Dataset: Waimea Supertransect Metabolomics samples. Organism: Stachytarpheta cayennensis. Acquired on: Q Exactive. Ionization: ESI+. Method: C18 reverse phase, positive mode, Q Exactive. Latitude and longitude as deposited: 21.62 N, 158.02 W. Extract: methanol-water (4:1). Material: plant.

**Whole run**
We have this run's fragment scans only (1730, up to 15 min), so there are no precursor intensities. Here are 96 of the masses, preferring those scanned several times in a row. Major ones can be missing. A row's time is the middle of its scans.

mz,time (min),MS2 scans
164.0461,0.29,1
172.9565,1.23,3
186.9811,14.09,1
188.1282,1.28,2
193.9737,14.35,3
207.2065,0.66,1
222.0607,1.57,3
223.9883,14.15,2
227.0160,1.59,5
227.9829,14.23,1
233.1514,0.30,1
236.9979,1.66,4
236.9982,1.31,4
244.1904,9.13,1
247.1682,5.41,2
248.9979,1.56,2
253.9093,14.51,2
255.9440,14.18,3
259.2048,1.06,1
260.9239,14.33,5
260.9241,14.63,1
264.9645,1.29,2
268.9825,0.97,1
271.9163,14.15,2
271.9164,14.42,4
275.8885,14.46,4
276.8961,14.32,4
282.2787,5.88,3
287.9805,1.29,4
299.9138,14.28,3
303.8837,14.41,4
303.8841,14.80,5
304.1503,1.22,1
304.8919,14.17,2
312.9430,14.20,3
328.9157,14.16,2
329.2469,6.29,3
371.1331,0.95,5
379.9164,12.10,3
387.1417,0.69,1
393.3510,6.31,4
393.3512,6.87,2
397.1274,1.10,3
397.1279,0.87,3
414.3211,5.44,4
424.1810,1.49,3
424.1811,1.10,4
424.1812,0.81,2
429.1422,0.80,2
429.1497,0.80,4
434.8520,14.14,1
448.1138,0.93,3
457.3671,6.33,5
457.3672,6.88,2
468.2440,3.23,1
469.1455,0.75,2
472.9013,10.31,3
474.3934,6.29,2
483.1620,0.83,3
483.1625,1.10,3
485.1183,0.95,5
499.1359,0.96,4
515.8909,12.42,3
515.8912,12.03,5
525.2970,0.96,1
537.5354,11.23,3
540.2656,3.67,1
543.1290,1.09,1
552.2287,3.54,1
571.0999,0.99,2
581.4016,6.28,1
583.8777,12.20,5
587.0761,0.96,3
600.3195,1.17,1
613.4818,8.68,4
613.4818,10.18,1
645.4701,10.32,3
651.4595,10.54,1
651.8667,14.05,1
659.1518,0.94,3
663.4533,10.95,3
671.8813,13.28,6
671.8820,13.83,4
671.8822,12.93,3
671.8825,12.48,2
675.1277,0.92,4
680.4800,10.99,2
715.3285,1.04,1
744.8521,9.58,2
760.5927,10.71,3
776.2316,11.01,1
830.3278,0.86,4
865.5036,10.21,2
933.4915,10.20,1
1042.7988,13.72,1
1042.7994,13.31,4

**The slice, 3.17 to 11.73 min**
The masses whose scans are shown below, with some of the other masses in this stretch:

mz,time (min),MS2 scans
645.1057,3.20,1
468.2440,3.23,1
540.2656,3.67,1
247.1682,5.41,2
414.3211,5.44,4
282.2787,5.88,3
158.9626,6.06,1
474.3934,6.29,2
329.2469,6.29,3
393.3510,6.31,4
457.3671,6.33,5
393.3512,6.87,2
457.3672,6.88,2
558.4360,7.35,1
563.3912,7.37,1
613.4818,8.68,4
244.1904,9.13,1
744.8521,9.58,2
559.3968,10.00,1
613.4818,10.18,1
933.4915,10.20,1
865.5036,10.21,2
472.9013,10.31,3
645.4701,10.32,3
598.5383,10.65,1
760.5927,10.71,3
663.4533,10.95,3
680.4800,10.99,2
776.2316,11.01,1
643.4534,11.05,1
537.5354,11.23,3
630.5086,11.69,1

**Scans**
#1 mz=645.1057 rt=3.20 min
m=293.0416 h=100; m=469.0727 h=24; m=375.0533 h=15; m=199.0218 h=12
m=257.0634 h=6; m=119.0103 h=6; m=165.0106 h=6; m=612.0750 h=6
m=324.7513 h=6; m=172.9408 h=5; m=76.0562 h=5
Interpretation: Likely formula C27H26O17 ([M+Na]+, ion C27H26NaO17+).
Peak assignments:
- m/z 375.0533 C12H16NaO12+
- m/z 293.0416 C15H10NaO5+
- m/z 257.0634 C9H14NaO7+
- m/z 199.0218 C6H8NaO6+
- m/z 119.0103 C5H4NaO2+

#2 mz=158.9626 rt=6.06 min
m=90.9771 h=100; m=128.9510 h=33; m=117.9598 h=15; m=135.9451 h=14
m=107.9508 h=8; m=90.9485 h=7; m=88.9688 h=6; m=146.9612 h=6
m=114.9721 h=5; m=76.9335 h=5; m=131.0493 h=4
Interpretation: Reads as salt cluster ion.

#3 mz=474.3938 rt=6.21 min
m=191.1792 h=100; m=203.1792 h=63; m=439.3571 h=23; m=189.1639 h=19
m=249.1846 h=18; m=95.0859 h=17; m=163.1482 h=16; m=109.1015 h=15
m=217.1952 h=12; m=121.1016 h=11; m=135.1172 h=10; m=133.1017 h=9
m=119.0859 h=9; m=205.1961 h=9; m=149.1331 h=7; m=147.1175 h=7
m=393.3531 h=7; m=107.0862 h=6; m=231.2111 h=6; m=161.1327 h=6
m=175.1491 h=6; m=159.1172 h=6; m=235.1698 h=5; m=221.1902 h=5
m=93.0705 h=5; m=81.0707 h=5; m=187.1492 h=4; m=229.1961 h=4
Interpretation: [M+NH4]+ of C30H48O3; a weak lead is Oleanolic acid, CC1(C)CCC2(C(=O)O)CCC3(C)C(=CCC4C5(C)CCC(O)C(C)(C)C5CCC43C)C2C1 or something close to it.
Peak assignments:
- m/z 439.3571 C30H47O2+ (loss of H2O + NH3)
- m/z 393.3531 C29H45+
- m/z 249.1846 C16H25O2+
- m/z 235.1698 C15H23O2+
- m/z 231.2111 C17H27+
- m/z 229.1961 C17H25+
- m/z 221.1902 C15H25O+
- m/z 217.1952 C16H25+
- m/z 205.1961 C15H25+
- m/z 203.1792 C15H23+
- m/z 191.1792 C14H23+
- m/z 189.1639 C14H21+
- m/z 187.1492 C14H19+
- m/z 175.1491 C13H19+
- m/z 163.1482 C12H19+
- m/z 161.1327 C12H17+
- m/z 159.1172 C12H15+
- m/z 149.1331 C11H17+
- m/z 147.1175 C11H15+
- m/z 135.1172 C10H15+
- m/z 133.1017 C10H13+
- m/z 121.1016 C9H13+
- m/z 119.0859 C9H11+
- m/z 109.1015 C8H13+
- m/z 107.0862 C8H11+
- m/z 95.0859 C7H11+
- m/z 93.0705 C7H9+
- m/z 81.0707 C6H9+
Chance of each structure for C30H48O3 [M+NH4]+:
- Oleanolic acid, CC1(C)CCC2(C(=O)O)CCC3(C)C(=CCC4C5(C)CCC(O)C(C)(C)C5CCC43C)C2C1, p=5%
- Katonic acid, CC1(C(=O)O)CCC2(C)CCC3(C)C(=CCC4C5(C)CCC(O)C(C)(C)C5CCC43C)C2C1, p=5%
- Ursolic acid, CC1CCC2(C(=O)O)CCC3(C)C(=CCC4C5(C)CCC(O)C(C)(C)C5CCC43C)C2C1C, p=5%
- other, p=85%

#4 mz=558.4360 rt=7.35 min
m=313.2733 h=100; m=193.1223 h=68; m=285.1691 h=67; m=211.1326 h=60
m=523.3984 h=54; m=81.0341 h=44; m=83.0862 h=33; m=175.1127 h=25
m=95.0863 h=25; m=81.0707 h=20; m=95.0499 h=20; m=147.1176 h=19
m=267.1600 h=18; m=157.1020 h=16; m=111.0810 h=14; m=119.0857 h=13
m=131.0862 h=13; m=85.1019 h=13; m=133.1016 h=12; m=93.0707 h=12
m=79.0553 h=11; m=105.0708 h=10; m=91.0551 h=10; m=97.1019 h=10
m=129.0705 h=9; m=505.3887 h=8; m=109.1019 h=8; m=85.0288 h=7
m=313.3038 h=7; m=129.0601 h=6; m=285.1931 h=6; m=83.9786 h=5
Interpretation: Best ion formula, uncertain: C31H60NO7+.
Peak assignments:
- m/z 505.3887 C31H53O5+ (loss of 2 H2O + NH3)
- m/z 313.2733 C19H37O3+
- m/z 285.1691 C15H25O5+
- m/z 267.1600 C15H23O4+
- m/z 211.1326 C12H19O3+
- m/z 193.1223 C12H17O2+
- m/z 175.1127 C12H15O+
- m/z 157.1020 C12H13+
- m/z 147.1176 C11H15+
- m/z 133.1016 C10H13+
- m/z 131.0862 C10H11+
- m/z 129.0705 C10H9+
- m/z 119.0857 C9H11+
- m/z 111.0810 C7H11O+
- m/z 109.1019 C8H13+
- m/z 105.0708 C8H9+
- m/z 97.1019 C7H13+
- m/z 95.0863 C7H11+
- m/z 95.0499 C6H7O+
- m/z 93.0707 C7H9+
- m/z 91.0551 C7H7+
- m/z 85.1019 C6H13+
- m/z 85.0288 C4H5O2+
- m/z 83.0862 C6H11+
- m/z 81.0707 C6H9+
- m/z 81.0341 C5H5O+
- m/z 79.0553 C6H7+

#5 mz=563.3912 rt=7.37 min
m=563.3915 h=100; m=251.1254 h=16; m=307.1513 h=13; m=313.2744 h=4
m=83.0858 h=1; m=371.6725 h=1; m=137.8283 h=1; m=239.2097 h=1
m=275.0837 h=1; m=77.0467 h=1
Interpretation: Best ion formula, uncertain: C31H56NaO7+.
Peak assignments:
- m/z 563.3915 C31H56NaO7+ (precursor)
- m/z 313.2744 C19H37O3+
- m/z 307.1513 C15H24NaO5+
- m/z 251.1254 C12H20NaO4+
- m/z 83.0858 C6H11+

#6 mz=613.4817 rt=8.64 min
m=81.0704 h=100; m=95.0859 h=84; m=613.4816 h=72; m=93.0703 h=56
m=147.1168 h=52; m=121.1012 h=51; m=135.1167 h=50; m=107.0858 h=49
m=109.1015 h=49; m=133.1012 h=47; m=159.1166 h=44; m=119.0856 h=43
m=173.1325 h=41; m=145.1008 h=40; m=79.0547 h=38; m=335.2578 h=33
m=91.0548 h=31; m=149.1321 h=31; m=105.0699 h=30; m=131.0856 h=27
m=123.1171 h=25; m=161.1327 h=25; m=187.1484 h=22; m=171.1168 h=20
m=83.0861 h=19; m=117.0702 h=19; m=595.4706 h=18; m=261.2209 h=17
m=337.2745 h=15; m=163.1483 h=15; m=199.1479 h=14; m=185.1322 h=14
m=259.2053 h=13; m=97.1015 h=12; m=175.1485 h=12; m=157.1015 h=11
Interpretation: Likely formula C39H64O5 ([M+H]+, ion C39H65O5+).
Peak assignments:
- m/z 613.4816 C39H65O5+ (precursor)
- m/z 337.2745 C21H37O3+
- m/z 335.2578 C21H35O3+
- m/z 261.2209 C18H29O+
- m/z 259.2053 C18H27O+
- m/z 199.1479 C15H19+
- m/z 187.1484 C14H19+
- m/z 185.1322 C14H17+
- m/z 175.1485 C13H19+
- m/z 173.1325 C13H17+
- m/z 171.1168 C13H15+
- m/z 163.1483 C12H19+
- m/z 161.1327 C12H17+
- m/z 159.1166 C12H15+
- m/z 157.1015 C12H13+
- m/z 149.1321 C11H17+
- m/z 147.1168 C11H15+
- m/z 145.1008 C11H13+
- m/z 135.1167 C10H15+
- m/z 133.1012 C10H13+
- m/z 131.0856 C10H11+
- m/z 123.1171 C9H15+
- m/z 121.1012 C9H13+
- m/z 119.0856 C9H11+
- m/z 117.0702 C9H9+
- m/z 109.1015 C8H13+
- m/z 107.0858 C8H11+
- m/z 105.0699 C8H9+
- m/z 97.1015 C7H13+
- m/z 95.0859 C7H11+
- m/z 93.0703 C7H9+
- m/z 91.0548 C7H7+
- m/z 83.0861 C6H11+
- m/z 81.0704 C6H9+
- m/z 79.0547 C6H7+

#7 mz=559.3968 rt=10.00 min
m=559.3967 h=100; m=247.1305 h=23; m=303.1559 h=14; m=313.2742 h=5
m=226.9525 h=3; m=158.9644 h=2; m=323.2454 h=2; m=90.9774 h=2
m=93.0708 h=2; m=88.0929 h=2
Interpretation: Best ion formula, uncertain: C32H56NaO6+.
Peak assignments:
- m/z 559.3967 C32H56NaO6+ (precursor)
- m/z 313.2742 C19H37O3+
- m/z 247.1305 C13H20NaO3+
- m/z 93.0708 C7H9+

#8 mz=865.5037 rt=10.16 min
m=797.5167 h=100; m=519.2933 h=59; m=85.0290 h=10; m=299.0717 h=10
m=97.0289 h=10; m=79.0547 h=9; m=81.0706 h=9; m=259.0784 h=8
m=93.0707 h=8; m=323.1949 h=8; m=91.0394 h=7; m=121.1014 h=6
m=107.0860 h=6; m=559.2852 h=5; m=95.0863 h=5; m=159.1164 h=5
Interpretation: By mass alone: 121.1014 C9H13+, 107.0860 C8H11+, 97.0289 C5H5O2+, 91.0394 C3H7O3+, 79.0547 C6H7+.

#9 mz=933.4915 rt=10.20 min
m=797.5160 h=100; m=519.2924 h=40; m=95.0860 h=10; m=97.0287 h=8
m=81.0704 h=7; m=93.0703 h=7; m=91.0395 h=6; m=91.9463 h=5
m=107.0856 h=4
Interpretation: By mass alone: 97.0287 C5H5O2+, 95.0860 C7H11+, 93.0703 C7H9+, 91.0395 C3H7O3+, 81.0704 C6H9+.

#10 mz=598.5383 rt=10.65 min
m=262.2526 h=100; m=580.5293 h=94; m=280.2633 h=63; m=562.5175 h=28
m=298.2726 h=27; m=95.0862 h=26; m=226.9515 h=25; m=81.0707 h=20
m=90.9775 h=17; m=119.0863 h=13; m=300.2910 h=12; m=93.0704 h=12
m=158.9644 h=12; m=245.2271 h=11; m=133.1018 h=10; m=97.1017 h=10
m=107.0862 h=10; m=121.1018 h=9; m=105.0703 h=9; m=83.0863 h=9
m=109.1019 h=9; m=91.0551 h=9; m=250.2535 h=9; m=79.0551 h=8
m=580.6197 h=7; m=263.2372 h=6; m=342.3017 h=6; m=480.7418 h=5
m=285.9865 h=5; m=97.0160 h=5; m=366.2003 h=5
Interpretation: Likely the lipid Cer 36:1;O4 (C36H71NO5, [M+H]+).
Peak assignments:
- m/z 580.5293 C36H70NO4+ (loss of H2O)
- m/z 342.3017 C20H40NO3+
- m/z 300.2910 C18H38NO2+
- m/z 280.2633 C18H34NO+
- m/z 263.2372 C18H31O+
- m/z 262.2526 C18H32N+
- m/z 250.2535 C17H32N+
- m/z 245.2271 C18H29+
- m/z 133.1018 C10H13+
- m/z 121.1018 C9H13+
- m/z 119.0863 C9H11+
- m/z 109.1019 C8H13+
- m/z 107.0862 C8H11+
- m/z 105.0703 C8H9+
- m/z 97.1017 C7H13+
- m/z 95.0862 C7H11+
- m/z 93.0704 C7H9+
- m/z 91.0551 C7H7+
- m/z 83.0863 C6H11+
- m/z 81.0707 C6H9+
- m/z 79.0551 C6H7+

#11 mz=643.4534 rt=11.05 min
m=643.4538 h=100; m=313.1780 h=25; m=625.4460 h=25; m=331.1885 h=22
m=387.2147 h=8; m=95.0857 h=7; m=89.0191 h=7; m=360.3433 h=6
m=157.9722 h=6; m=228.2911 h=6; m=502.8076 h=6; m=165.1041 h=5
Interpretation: Best ion formula, uncertain: C37H64NaO7+.
Peak assignments:
- m/z 643.4538 C37H64NaO7+ (precursor)
- m/z 625.4460 C37H62NaO6+ (loss of H2O)
- m/z 387.2147 C21H32NaO5+
- m/z 331.1885 C18H28NaO4+
- m/z 313.1780 C18H26NaO3+
- m/z 95.0857 C7H11+

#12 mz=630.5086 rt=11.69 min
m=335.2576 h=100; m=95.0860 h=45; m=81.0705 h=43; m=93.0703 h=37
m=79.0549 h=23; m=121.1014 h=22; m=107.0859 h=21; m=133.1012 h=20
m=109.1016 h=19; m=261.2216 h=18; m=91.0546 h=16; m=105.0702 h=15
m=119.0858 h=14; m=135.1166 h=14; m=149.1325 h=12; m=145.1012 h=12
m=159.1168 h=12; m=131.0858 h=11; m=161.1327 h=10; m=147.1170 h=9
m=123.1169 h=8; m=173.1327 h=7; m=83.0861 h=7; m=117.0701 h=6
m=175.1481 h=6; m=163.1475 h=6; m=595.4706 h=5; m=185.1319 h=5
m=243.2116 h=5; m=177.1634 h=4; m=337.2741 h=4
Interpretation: Level 3: DG 18:3_18:3 | C39H64O5 | [M+NH4]+.
Peak assignments:
- m/z 337.2741 C21H37O3+
- m/z 335.2576 C21H35O3+
- m/z 261.2216 C18H29O+
- m/z 243.2116 C18H27+
- m/z 185.1319 C14H17+
- m/z 177.1634 C13H21+
- m/z 175.1481 C13H19+
- m/z 173.1327 C13H17+
- m/z 163.1475 C12H19+
- m/z 161.1327 C12H17+
- m/z 159.1168 C12H15+
- m/z 149.1325 C11H17+
- m/z 147.1170 C11H15+
- m/z 145.1012 C11H13+
- m/z 135.1166 C10H15+
- m/z 133.1012 C10H13+
- m/z 131.0858 C10H11+
- m/z 123.1169 C9H15+
- m/z 121.1014 C9H13+
- m/z 119.0858 C9H11+
- m/z 117.0701 C9H9+
- m/z 109.1016 C8H13+
- m/z 107.0859 C8H11+
- m/z 105.0702 C8H9+
- m/z 95.0860 C7H11+
- m/z 93.0703 C7H9+
- m/z 91.0546 C7H7+
- m/z 83.0861 C6H11+
- m/z 81.0705 C6H9+
- m/z 79.0549 C6H7+

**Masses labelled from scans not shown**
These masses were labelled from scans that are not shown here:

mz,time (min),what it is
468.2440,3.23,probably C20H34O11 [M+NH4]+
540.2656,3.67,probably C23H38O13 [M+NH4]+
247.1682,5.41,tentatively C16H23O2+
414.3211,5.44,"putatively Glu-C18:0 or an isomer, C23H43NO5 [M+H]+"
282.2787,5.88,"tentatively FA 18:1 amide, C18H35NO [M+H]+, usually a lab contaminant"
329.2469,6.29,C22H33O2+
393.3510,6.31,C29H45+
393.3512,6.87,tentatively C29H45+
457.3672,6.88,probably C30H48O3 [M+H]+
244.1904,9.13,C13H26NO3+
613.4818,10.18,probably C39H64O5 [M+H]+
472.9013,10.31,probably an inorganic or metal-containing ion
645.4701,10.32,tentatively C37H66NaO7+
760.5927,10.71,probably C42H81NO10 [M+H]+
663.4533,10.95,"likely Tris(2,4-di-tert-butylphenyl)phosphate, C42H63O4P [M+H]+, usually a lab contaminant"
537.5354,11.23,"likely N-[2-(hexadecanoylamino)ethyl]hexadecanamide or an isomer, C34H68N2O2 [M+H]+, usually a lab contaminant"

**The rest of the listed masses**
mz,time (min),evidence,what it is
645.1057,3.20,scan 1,probably C27H26O17 [M+Na]+
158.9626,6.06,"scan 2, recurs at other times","probably a salt cluster ion (perhaps background, or a peak's tail)"
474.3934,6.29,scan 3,"tentatively Oleanolic acid or an isomer, C30H48O3 [M+NH4]+"
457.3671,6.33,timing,probably [M+H]+ of the molecule that gives 474.3934 (tentatively Oleanolic acid or an isomer)
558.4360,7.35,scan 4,tentatively C31H60NO7+
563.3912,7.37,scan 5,tentatively C31H56NaO7+
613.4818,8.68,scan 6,probably C39H64O5 [M+H]+
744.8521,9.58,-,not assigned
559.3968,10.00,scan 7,tentatively C32H56NaO6+
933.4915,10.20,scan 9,not assigned
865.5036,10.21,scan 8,not assigned
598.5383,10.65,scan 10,"likely Cer 36:1;O4, C36H71NO5 [M+H]+"
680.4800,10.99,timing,"probably [M+NH4]+ of the molecule that gives 663.4533 (likely Tris(2,4-di-tert-butylphenyl)phosphate), usually a lab contaminant"
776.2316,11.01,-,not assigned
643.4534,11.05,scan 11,tentatively C37H64NaO7+
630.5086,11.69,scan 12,"DG 18:3_18:3, C39H64O5 [M+NH4]+"

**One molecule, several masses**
- At 6.29 min, 2 masses probably come from one molecule, tentatively Oleanolic acid or an isomer (C30H48O3): 474.3934 [M+NH4]+ and 457.3671 [M+H]+.
- At 10.95 min, 2 masses probably come from one molecule, likely Tris(2,4-di-tert-butylphenyl)phosphate (C42H63O4P), usually a lab contaminant: 663.4533 [M+H]+ and 680.4800 [M+NH4]+.